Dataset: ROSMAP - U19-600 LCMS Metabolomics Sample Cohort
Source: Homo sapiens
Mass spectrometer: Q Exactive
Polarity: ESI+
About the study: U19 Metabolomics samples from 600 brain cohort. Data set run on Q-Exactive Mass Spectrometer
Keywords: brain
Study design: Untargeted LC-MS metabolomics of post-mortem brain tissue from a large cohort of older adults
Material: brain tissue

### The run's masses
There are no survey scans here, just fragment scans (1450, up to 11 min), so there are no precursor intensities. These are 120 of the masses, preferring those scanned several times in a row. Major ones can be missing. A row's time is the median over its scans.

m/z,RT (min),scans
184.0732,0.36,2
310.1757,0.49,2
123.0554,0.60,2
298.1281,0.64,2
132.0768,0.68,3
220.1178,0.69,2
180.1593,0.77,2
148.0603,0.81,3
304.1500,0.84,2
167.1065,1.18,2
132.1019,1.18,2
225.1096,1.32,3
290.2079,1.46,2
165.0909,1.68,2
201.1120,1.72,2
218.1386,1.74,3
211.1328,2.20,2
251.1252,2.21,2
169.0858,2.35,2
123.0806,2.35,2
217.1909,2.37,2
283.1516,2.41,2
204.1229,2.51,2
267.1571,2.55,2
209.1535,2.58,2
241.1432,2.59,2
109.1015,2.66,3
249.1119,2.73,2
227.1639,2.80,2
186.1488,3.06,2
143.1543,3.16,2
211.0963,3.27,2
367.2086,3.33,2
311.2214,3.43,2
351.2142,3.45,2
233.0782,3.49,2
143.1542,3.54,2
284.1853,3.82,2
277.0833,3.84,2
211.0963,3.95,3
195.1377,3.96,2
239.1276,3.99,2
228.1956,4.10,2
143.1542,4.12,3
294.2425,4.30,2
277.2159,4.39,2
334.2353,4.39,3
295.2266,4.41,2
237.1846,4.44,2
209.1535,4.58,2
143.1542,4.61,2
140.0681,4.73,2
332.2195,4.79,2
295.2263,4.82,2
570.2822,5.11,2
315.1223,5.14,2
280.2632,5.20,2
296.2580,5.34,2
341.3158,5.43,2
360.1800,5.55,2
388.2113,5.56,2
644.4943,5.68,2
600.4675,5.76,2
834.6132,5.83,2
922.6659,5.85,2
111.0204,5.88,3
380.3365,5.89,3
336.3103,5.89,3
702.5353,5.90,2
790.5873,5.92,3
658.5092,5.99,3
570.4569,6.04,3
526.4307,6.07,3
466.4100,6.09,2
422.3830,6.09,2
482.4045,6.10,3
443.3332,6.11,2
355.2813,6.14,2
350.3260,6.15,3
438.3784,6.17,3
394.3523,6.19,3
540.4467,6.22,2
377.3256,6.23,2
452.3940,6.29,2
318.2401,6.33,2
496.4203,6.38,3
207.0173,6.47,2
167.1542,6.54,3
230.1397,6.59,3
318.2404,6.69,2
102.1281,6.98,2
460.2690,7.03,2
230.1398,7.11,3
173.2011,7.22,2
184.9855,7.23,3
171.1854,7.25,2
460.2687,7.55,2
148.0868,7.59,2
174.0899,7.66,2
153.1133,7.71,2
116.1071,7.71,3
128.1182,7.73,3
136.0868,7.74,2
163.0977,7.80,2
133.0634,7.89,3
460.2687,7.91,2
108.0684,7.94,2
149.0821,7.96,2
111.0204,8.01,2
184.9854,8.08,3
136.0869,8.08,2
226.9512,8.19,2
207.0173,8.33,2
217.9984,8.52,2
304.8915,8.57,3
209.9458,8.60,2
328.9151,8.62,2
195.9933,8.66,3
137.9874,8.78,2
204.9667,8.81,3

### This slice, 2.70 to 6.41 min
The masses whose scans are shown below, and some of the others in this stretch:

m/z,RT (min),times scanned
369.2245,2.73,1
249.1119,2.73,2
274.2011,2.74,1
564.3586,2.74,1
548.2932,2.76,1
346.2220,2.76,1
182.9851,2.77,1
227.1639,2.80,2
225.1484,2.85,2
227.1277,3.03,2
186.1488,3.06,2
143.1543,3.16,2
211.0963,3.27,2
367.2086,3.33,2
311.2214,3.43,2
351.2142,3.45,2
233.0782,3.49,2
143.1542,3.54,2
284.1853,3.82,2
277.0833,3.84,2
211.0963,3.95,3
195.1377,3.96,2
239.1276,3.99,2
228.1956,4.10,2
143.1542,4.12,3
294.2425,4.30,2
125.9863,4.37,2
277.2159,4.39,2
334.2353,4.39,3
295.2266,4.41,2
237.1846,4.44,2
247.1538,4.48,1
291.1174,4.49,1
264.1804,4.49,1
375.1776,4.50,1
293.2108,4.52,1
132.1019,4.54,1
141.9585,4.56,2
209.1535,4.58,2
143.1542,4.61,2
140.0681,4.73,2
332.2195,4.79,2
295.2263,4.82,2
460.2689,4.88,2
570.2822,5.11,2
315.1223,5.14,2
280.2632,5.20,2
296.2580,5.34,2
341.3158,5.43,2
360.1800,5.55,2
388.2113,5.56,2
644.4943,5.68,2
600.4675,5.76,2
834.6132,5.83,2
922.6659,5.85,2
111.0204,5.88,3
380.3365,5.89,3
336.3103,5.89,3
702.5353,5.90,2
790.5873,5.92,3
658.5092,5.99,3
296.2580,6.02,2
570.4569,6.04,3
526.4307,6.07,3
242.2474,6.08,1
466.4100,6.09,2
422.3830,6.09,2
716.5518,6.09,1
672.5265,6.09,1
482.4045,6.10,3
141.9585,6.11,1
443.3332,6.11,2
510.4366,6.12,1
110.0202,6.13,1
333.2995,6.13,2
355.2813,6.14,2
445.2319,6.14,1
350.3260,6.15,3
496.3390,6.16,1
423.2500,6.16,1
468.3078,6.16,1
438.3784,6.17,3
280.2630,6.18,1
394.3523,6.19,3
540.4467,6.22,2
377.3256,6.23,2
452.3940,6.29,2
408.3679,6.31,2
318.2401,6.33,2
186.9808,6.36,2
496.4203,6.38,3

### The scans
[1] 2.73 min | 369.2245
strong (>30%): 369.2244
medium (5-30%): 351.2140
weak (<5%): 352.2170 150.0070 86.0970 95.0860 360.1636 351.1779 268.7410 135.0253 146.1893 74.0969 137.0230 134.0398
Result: Mass differences fit H2O to 351.2140. Low-mass fragments fit 95.0860 C7H11+, 86.0970 C5H12N+, 74.0969 C4H12N+. Possible markers: 86.0970 (leucine or isoleucine immonium). Formula: undetermined. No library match.

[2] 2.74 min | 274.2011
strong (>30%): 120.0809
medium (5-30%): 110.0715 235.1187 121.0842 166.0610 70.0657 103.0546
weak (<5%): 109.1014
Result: Ion formula probably C14H28NO4+. This scan alone may not settle the call.
Annotated peaks: 120.0809: C8H10N+; 109.1014: C8H13+; 103.0546: C8H7+; 70.0657: C4H8N+

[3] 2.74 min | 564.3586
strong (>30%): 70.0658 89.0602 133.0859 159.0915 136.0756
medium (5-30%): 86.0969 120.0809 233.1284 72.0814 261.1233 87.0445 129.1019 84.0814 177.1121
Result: Composition C24H54NO13+; not identified further. This scan alone may not settle the call.
Annotated peaks: 177.1121: C8H17O4+; 133.0859: C6H13O3+; 89.0602: C4H9O2+; 87.0445: C4H7O2+

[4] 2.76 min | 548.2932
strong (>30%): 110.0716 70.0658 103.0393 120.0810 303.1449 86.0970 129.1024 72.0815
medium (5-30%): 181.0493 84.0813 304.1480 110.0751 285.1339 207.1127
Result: Low-mass fragments fit 129.1024 C6H13N2O+, 120.0810 C8H10N+, 110.0716 C5H8N3+, 103.0393 C4H7O3+, 86.0970 C5H12N+, 84.0813 C5H10N+. Possible markers: 120.0810 (phenylalanine immonium), 110.0716 (histidine immonium), 86.0970 (leucine or isoleucine immonium). Formula: undetermined. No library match.

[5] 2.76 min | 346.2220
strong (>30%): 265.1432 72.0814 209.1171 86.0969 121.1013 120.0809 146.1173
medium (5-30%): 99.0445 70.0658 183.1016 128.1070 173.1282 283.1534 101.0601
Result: Composition C17H32NO6+; not identified further. This scan alone may not settle the call.
Annotated peaks: 265.1432: C15H21O4+; 183.1016: C10H15O3+; 121.1013: C9H13+; 101.0601: C5H9O2+; 99.0445: C5H7O2+

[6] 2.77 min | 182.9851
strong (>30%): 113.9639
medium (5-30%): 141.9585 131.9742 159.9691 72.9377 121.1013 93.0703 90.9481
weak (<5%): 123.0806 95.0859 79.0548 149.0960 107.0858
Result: Likely inorganic or metal-containing ion.

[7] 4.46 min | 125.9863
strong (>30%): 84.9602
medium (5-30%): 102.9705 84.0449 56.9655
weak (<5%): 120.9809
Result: Reads as calcium adduct ion (CaC3H4NO2+).

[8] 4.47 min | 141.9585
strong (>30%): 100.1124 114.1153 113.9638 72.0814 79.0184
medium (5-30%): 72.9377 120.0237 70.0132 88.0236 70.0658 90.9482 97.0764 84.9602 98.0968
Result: Reads as iron adduct ion (FeC3H4NO2+). This scan alone may not settle the call.

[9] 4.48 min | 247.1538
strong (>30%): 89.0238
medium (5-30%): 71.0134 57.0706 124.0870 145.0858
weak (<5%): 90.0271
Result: Tentatively dibutyl (s)-malate, CCCCOC(=O)CC(O)C(=O)OCCCC (C12H22O5, [M+H]+).
Annotated peaks: 145.0858: C7H13O3+; 89.0238: C3H5O3+; 71.0134: C3H3O2+; 57.0706: C4H9+
Ranked candidates for C12H22O5 [M+H]+: dibutyl (s)-malate, CCCCOC(=O)CC(O)C(=O)OCCCC 0.67; something else 0.33

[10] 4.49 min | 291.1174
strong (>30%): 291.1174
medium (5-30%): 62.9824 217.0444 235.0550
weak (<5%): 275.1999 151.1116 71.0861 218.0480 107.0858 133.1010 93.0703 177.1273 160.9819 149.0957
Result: Appears at about the same time as scan 9, and the two masses fit one molecule, C12H22O5, as [M+H]+ there and [M+2Na-H]+ here. Going by this scan only: Mass differences fit C4H8 to 235.0550. Low-mass fragments fit 151.1116 C10H15O+, 107.0858 C8H11+, 93.0703 C7H9+, 71.0861 C5H11+. Formula: undetermined. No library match.

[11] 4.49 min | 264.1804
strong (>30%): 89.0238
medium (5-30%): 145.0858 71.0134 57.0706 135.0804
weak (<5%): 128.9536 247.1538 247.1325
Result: Appears at about the same time as scan 9, and the two masses fit one molecule, C12H22O5, as [M+H]+ there and [M+NH4]+ here. Likely dibutyl (s)-malate, CCCCOC(=O)CC(O)C(=O)OCCCC (C12H22O5, [M+NH4]+).
Annotated peaks: 145.0858: C7H13O3+; 135.0804: C9H11O+; 89.0238: C3H5O3+; 71.0134: C3H3O2+; 57.0706: C4H9+
Ranked candidates for C12H22O5 [M+NH4]+: dibutyl (s)-malate, CCCCOC(=O)CC(O)C(=O)OCCCC 0.72; something else 0.28

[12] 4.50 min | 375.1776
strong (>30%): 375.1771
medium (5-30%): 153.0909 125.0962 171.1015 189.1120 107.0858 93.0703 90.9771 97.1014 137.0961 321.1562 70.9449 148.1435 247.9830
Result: Ion formula probably C19H28NaO6+. This ion alone may not settle the call.
Annotated peaks: 375.1771: precursor; 189.1120: C9H17O4+; 171.1015: C9H15O3+; 153.0909: C9H13O2+; 137.0961: C9H13O+; 125.0962: C8H13O+; 107.0858: C8H11+; 97.1014: C7H13+; 93.0703: C7H9+

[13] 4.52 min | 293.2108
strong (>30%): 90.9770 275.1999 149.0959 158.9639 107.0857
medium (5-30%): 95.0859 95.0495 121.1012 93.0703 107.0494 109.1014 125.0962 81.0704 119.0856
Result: Composition C18H29O3+; not identified further.
Annotated peaks: 149.0959: C10H13O+; 125.0962: C8H13O+; 121.1012: C9H13+; 119.0856: C9H11+; 109.1014: C8H13+; 107.0857: C8H11+; 107.0494: C7H7O+; 95.0859: C7H11+; 95.0495: C6H7O+; 93.0703: C7H9+; 81.0704: C6H9+

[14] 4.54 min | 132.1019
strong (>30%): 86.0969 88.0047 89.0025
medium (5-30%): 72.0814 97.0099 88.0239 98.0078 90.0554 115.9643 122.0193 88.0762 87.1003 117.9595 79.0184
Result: C6H14NO2+; most likely C6H13NO2 as [M+H]+. No structure assigned. Some main peaks are unassigned, so the spectrum may be mixed.

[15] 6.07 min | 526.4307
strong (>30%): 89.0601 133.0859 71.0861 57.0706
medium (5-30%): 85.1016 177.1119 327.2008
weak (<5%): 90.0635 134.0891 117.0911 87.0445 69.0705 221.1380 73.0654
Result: Tentatively CCCCCCCCCCCCCOCCOCCOCCOCCOCCOCCOCCO or a related isomer (C27H56O8, [M+NH4]+).
Annotated peaks: 117.0911: C6H13O2+; 85.1016: C6H13+; 71.0861: C5H11+; 57.0706: C4H9+

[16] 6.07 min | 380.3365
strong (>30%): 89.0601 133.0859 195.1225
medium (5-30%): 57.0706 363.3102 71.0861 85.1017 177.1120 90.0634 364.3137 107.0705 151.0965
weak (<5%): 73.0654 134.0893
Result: [M+NH4]+ of C20H42O5; probably 3,6,9,12-Tetraoxatetracosan-1-ol, CCCCCCCCCCCCOCCOCCOCCOCCO or a near isomer. Likely class: Organooxygen compounds.
Annotated peaks: 363.3102: C20H43O5+ loss of NH3; 195.1225: C8H19O5+; 151.0965: C6H15O4+; 107.0705: C4H11O3+; 85.1017: C6H13+; 71.0861: C5H11+; 57.0706: C4H9+

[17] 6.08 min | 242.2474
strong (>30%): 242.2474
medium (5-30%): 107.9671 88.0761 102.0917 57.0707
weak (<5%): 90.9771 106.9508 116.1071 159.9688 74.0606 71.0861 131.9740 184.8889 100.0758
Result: Composition C15H32NO+; not identified further. Likely class: Fatty Acyls.
Annotated peaks: 242.2474: precursor; 116.1071: C6H14NO+; 102.0917: C5H12NO+; 100.0758: C5H10NO+; 88.0761: C4H10NO+; 74.0606: C3H8NO+; 71.0861: C5H11+; 57.0707: C4H9+

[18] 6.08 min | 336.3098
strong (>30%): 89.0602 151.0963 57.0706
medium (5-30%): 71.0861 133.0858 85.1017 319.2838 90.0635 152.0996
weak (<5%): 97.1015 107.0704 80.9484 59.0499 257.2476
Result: [M+NH4]+ of C18H38O4; probably Triethylene Glycol Monododecyl Ether, CCCCCCCCCCCCOCCOCCOCCO or a near isomer. Likely class: Organooxygen compounds.
Annotated peaks: 151.0963: C6H15O4+; 107.0704: C4H11O3+; 97.1015: C7H13+; 85.1017: C6H13+; 71.0861: C5H11+; 57.0706: C4H9+

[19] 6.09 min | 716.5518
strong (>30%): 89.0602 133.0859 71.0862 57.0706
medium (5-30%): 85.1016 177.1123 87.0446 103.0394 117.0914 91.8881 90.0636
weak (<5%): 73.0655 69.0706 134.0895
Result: Tentatively CCCCCCCCCCCCCCOCCOCCOCCOCCOCCOCCOCCOCCOCCOCCOCCO or a related isomer (C36H74O12, [M+NH4]+).
Annotated peaks: 177.1123: C8H17O4+; 133.0859: C6H13O3+; 117.0914: C6H13O2+; 103.0394: C4H7O3+; 89.0602: C4H9O2+; 87.0446: C4H7O2+; 85.1016: C6H13+; 73.0655: C4H9O+; 71.0862: C5H11+; 69.0706: C5H9+; 57.0706: C4H9+

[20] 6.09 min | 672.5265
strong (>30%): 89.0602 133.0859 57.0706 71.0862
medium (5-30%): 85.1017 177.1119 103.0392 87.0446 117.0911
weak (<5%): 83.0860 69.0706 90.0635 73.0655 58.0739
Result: Tentatively CCCCCCCCCCCCCCOCCOCCOCCOCCOCCOCCOCCOCCOCCOCCO or a related isomer (C34H70O11, [M+NH4]+).
Annotated peaks: 177.1119: C8H17O4+; 133.0859: C6H13O3+; 117.0911: C6H13O2+; 103.0392: C4H7O3+; 89.0602: C4H9O2+; 87.0446: C4H7O2+; 85.1017: C6H13+; 83.0860: C6H11+; 71.0862: C5H11+; 69.0706: C5H9+; 57.0706: C4H9+

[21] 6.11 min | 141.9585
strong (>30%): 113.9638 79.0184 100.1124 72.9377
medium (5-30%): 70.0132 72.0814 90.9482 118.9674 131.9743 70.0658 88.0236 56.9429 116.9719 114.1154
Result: Likely inorganic or metal-containing ion. This scan alone may not settle the call.

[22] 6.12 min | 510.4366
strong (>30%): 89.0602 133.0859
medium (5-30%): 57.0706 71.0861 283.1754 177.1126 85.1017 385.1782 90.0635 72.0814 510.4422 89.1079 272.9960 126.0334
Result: Tentatively CCCCCCCCCCCCCCCOCCOCCOCCOCCOCCOCCO or a related isomer (C27H56O7, [M+NH4]+). Likely class: Organooxygen compounds.
Annotated peaks: 510.4422: precursor; 283.1754: C12H27O7+; 85.1017: C6H13+; 71.0861: C5H11+; 57.0706: C4H9+

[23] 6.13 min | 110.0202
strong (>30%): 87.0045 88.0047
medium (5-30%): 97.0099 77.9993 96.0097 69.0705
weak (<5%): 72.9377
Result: Likely inorganic or metal-containing ion.

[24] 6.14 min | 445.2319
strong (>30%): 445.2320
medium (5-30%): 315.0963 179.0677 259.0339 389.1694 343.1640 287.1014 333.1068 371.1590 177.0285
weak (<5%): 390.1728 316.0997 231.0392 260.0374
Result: Composition C20H39NaO7P+; not identified further.

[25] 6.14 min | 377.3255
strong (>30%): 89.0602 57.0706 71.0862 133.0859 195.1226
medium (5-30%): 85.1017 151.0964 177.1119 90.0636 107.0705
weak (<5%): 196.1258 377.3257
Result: Tentatively 2-[2-[2-(2-tridecoxyethoxy)ethoxy]ethoxy]ethanol, CCCCCCCCCCCCCOCCOCCOCCOCCO or a related isomer (C21H44O5, [M+H]+).
Annotated peaks: 377.3257: precursor; 195.1226: C8H19O5+; 151.0964: C6H15O4+; 107.0705: C4H11O3+; 85.1017: C6H13+; 71.0862: C5H11+; 57.0706: C4H9+

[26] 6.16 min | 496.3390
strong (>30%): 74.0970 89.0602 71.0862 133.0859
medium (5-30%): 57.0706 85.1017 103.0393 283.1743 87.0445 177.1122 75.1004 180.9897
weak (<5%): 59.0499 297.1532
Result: Ion formula probably C24H51NO7P+. The call may need more than this one scan.
Annotated peaks: 180.9897: C4H6O6P+; 103.0393: C4H7O3+; 87.0445: C4H7O2+; 85.1017: C6H13+; 74.0970: C4H12N+; 71.0862: C5H11+; 59.0499: C3H7O+; 57.0706: C4H9+

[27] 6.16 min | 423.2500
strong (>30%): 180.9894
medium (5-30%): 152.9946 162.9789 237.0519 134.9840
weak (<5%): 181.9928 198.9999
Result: Tentatively dibutyl 2-dibutoxyphosphorylbutanedioate, CCCCOC(=O)CC(C(=O)OCCCC)P(=O)(OCCCC)OCCCC (C20H39O7P, [M+H]+). Likely class: Organic phosphonic acids and derivatives.
Annotated peaks: 237.0519: C8H14O6P+; 180.9894: C4H6O6P+; 162.9789: C4H4O5P+; 152.9946: C3H6O5P+; 134.9840: C3H4O4P+
Ranked candidates for C20H39O7P [M+H]+: dibutyl 2-dibutoxyphosphorylbutanedioate, CCCCOC(=O)CC(C(=O)OCCCC)P(=O)(OCCCC)OCCCC 0.64; something else 0.36

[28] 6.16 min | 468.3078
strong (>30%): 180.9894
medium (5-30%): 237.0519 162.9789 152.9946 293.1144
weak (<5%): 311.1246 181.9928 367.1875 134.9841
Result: C22H47NO7P+; most likely C22H43O7P as [M+NH4]+. No structure assigned.
Annotated peaks: 237.0519: C8H14O6P+; 180.9894: C4H6O6P+; 162.9789: C4H4O5P+; 152.9946: C3H6O5P+

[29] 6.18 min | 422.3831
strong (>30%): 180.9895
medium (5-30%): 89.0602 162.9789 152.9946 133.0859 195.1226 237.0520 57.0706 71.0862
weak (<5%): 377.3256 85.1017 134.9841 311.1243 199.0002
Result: Ion formula probably C23H52NO5+. Some main peaks are unassigned, so the spectrum may be mixed.

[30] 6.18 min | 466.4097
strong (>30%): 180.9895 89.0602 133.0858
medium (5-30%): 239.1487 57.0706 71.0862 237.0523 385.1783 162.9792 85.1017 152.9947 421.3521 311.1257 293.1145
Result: C25H56NO6+; most likely C25H52O6 as [M+NH4]+. No structure assigned.
Annotated peaks: 421.3521: C23H49O6+ loss of C2H7N; 239.1487: C10H23O6+; 85.1017: C6H13+; 71.0862: C5H11+; 57.0706: C4H9+
Ranked candidates for C25H52O6 [M+NH4]+: CCCCCCCCCCCCCCCOCCOCCOCCOCCOCCO 0.50; something else 0.50

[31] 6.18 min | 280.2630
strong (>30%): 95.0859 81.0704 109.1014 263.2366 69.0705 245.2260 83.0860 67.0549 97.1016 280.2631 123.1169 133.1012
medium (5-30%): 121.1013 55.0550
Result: Tentatively the lipid FA 18:2 amide (C18H33NO, [M+H]+).
Annotated peaks: 280.2631: precursor; 263.2366: C18H31O+ loss of NH3; 245.2260: C18H29+ loss of H2O + NH3; 133.1012: C10H13+; 123.1169: C9H15+; 121.1013: C9H13+; 109.1014: C8H13+; 97.1016: C7H13+; 95.0859: C7H11+; 83.0860: C6H11+; 81.0704: C6H9+; 69.0705: C5H9+; 67.0549: C5H7+; 55.0550: C4H7+

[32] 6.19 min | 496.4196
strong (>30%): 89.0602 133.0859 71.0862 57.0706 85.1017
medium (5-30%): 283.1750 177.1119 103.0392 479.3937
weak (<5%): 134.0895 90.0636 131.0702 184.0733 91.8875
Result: Tentatively 3,6,9,12,15,18-Hexaoxadotriacontan-1-ol, CCCCCCCCCCCCCCOCCOCCOCCOCCOCCOCCO or a related isomer (C26H54O7, [M+NH4]+).
Annotated peaks: 283.1750: C12H27O7+; 103.0392: C4H7O3+; 85.1017: C6H13+; 71.0862: C5H11+; 57.0706: C4H9+

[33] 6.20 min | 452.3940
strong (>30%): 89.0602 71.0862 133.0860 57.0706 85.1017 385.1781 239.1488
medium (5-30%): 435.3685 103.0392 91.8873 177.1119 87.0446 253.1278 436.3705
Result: Tentatively CCCCCCCCCCCCCCOCCOCCOCCOCCOCCO or a related isomer (C24H50O6, [M+NH4]+).
Annotated peaks: 435.3685: C24H51O6+ loss of NH3; 239.1488: C10H23O6+; 103.0392: C4H7O3+; 87.0446: C4H7O2+; 85.1017: C6H13+; 71.0862: C5H11+; 57.0706: C4H9+

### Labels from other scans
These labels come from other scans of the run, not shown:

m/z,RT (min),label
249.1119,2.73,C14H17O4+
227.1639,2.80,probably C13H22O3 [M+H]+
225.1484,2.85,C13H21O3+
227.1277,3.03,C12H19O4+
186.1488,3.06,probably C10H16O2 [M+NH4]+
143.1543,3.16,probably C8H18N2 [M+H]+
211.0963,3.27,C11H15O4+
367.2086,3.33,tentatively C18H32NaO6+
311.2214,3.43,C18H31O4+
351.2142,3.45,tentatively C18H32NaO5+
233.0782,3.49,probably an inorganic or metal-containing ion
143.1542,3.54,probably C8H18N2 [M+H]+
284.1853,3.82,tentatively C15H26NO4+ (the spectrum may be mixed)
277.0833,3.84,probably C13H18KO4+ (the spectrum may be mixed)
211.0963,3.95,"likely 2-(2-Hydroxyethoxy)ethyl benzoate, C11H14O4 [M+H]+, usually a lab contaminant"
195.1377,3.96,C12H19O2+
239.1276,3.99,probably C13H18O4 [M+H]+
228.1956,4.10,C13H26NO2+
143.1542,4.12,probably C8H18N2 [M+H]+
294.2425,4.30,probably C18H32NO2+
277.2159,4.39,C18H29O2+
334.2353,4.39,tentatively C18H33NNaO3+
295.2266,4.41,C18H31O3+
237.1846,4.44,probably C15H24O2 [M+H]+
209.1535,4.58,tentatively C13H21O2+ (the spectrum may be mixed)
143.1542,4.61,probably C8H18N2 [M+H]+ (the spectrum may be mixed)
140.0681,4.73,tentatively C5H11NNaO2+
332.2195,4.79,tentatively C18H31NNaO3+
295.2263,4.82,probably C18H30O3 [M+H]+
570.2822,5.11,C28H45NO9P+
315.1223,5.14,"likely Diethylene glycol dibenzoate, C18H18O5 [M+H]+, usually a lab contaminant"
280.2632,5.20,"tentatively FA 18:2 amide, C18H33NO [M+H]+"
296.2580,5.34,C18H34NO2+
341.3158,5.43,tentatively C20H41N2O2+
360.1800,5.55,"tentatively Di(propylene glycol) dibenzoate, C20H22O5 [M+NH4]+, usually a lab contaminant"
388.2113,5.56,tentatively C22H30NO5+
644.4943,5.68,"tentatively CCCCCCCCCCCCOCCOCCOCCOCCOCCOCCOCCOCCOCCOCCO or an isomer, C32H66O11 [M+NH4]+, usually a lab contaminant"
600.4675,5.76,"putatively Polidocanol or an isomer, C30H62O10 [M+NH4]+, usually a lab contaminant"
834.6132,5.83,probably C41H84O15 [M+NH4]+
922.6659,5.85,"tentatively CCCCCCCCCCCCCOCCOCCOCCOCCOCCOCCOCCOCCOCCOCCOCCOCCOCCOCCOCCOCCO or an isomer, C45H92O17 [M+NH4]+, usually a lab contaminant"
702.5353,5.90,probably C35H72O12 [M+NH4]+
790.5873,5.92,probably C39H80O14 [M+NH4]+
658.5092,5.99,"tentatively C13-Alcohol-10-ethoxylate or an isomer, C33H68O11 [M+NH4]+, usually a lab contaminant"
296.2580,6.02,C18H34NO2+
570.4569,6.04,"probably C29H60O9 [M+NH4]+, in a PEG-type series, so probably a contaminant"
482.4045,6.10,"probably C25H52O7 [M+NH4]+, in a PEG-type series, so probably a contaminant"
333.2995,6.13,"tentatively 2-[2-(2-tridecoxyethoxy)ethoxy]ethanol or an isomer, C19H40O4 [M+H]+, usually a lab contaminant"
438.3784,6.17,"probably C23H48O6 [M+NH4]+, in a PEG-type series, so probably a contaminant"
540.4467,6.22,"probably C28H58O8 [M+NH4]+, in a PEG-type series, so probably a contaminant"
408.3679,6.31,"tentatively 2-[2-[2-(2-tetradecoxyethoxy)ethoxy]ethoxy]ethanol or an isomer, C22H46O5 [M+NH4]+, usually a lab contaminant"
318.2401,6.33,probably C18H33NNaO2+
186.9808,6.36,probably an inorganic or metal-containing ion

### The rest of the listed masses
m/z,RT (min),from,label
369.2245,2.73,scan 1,unknown
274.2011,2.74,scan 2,tentatively C14H28NO4+
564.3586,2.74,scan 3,probably C24H54NO13+
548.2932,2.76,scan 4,unknown
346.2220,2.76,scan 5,probably C17H32NO6+
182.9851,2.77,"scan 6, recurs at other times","probably an inorganic or metal-containing ion (perhaps background, or a peak's tail)"
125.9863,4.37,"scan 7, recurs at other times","probably a calcium adduct ion (perhaps background, or a peak's tail)"
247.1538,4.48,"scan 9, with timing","probably [M+H]+ of the molecule that gives 264.1804 (likely dibutyl (s)-malate), usually a lab contaminant"
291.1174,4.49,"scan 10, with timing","probably [M+2Na-H]+ of the molecule that gives 264.1804 (likely dibutyl (s)-malate), usually a lab contaminant"
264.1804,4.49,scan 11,"likely dibutyl (s)-malate, C12H22O5 [M+NH4]+, usually a lab contaminant"
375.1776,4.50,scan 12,tentatively C19H28NaO6+
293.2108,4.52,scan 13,C18H29O3+
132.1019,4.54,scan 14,probably C6H13NO2 [M+H]+ (the spectrum may be mixed)
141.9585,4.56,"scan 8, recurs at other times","probably an iron adduct ion (perhaps background, or a peak's tail)"
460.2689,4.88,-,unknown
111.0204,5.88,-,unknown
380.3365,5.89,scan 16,"likely 3,6,9,12-Tetraoxatetracosan-1-ol or an isomer, C20H42O5 [M+NH4]+, usually a lab contaminant"
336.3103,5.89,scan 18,"likely Triethylene Glycol Monododecyl Ether or an isomer, C18H38O4 [M+NH4]+, usually a lab contaminant"
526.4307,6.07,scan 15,"tentatively CCCCCCCCCCCCCOCCOCCOCCOCCOCCOCCOCCO or an isomer, C27H56O8 [M+NH4]+, usually a lab contaminant"
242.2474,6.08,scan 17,C15H32NO+
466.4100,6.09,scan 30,probably C25H52O6 [M+NH4]+
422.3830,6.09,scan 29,tentatively C23H52NO5+ (the spectrum may be mixed)
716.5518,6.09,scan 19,"tentatively CCCCCCCCCCCCCCOCCOCCOCCOCCOCCOCCOCCOCCOCCOCCOCCO or an isomer, C36H74O12 [M+NH4]+, usually a lab contaminant"
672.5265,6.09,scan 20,"tentatively CCCCCCCCCCCCCCOCCOCCOCCOCCOCCOCCOCCOCCOCCOCCO or an isomer, C34H70O11 [M+NH4]+, usually a lab contaminant"
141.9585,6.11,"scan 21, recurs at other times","probably an inorganic or metal-containing ion (perhaps background, or a peak's tail)"
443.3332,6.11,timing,"probably [M+Na]+ of the molecule that gives 438.3784 (C23H48O6), in a PEG-type series, so probably a contaminant"
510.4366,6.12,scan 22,"tentatively CCCCCCCCCCCCCCCOCCOCCOCCOCCOCCOCCO or an isomer, C27H56O7 [M+NH4]+, usually a lab contaminant"
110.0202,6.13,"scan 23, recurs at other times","probably an inorganic or metal-containing ion (perhaps background, or a peak's tail)"
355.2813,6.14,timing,"probably [M+Na]+ of the molecule that gives 333.2995 (tentatively 2-[2-(2-tridecoxyethoxy)ethoxy]ethanol or an isomer), usually a lab contaminant"
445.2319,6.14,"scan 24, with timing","probably [M+Na]+ of the molecule that gives 423.2500 (tentatively dibutyl 2-dibutoxyphosphorylbutanedioate), usually a lab contaminant"
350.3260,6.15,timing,"probably [M+NH4]+ of the molecule that gives 333.2995 (tentatively 2-[2-(2-tridecoxyethoxy)ethoxy]ethanol or an isomer), usually a lab contaminant"
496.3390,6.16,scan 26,tentatively C24H51NO7P+
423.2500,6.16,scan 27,"tentatively dibutyl 2-dibutoxyphosphorylbutanedioate, C20H39O7P [M+H]+, usually a lab contaminant"
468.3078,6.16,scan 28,probably C22H43O7P [M+NH4]+
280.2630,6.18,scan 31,"tentatively FA 18:2 amide, C18H33NO [M+H]+"
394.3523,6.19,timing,"probably [M+NH4]+ of the molecule that gives 377.3256 (C21H44O5), usually a lab contaminant"
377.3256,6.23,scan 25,"tentatively 2-[2-[2-(2-tridecoxyethoxy)ethoxy]ethoxy]ethanol or an isomer, C21H44O5 [M+H]+, usually a lab contaminant"
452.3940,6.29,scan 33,"tentatively CCCCCCCCCCCCCCOCCOCCOCCOCCOCCO or an isomer, C24H50O6 [M+NH4]+, usually a lab contaminant"
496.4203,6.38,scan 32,"tentatively 3,6,9,12,15,18-Hexaoxadotriacontan-1-ol or an isomer, C26H54O7 [M+NH4]+, usually a lab contaminant"

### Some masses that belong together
- At 4.49 min, 3 masses probably come from one molecule, likely dibutyl (s)-malate (C12H22O5), usually a lab contaminant: 264.1804 [M+NH4]+, 247.1538 [M+H]+ and 291.1174 [M+2Na-H]+.
- At 6.13 min, 3 masses probably come from one molecule, tentatively 2-[2-(2-tridecoxyethoxy)ethoxy]ethanol or an isomer (C19H40O4), usually a lab contaminant: 333.2995 [M+H]+, 355.2813 [M+Na]+ and 350.3260 [M+NH4]+.
- At 6.16 min, 2 masses probably come from one molecule, tentatively dibutyl 2-dibutoxyphosphorylbutanedioate (C20H39O7P), usually a lab contaminant: 423.2500 [M+H]+ and 445.2319 [M+Na]+.
- At 6.17 min, 2 masses probably come from one molecule, C23H48O6, in a PEG-type series, so probably a contaminant: 438.3784 [M+NH4]+ and 443.3332 [M+Na]+.
- At 6.23 min, 2 masses probably come from one molecule, tentatively 2-[2-[2-(2-tridecoxyethoxy)ethoxy]ethoxy]ethanol or an isomer (C21H44O5), usually a lab contaminant: 377.3256 [M+H]+ and 394.3523 [M+NH4]+.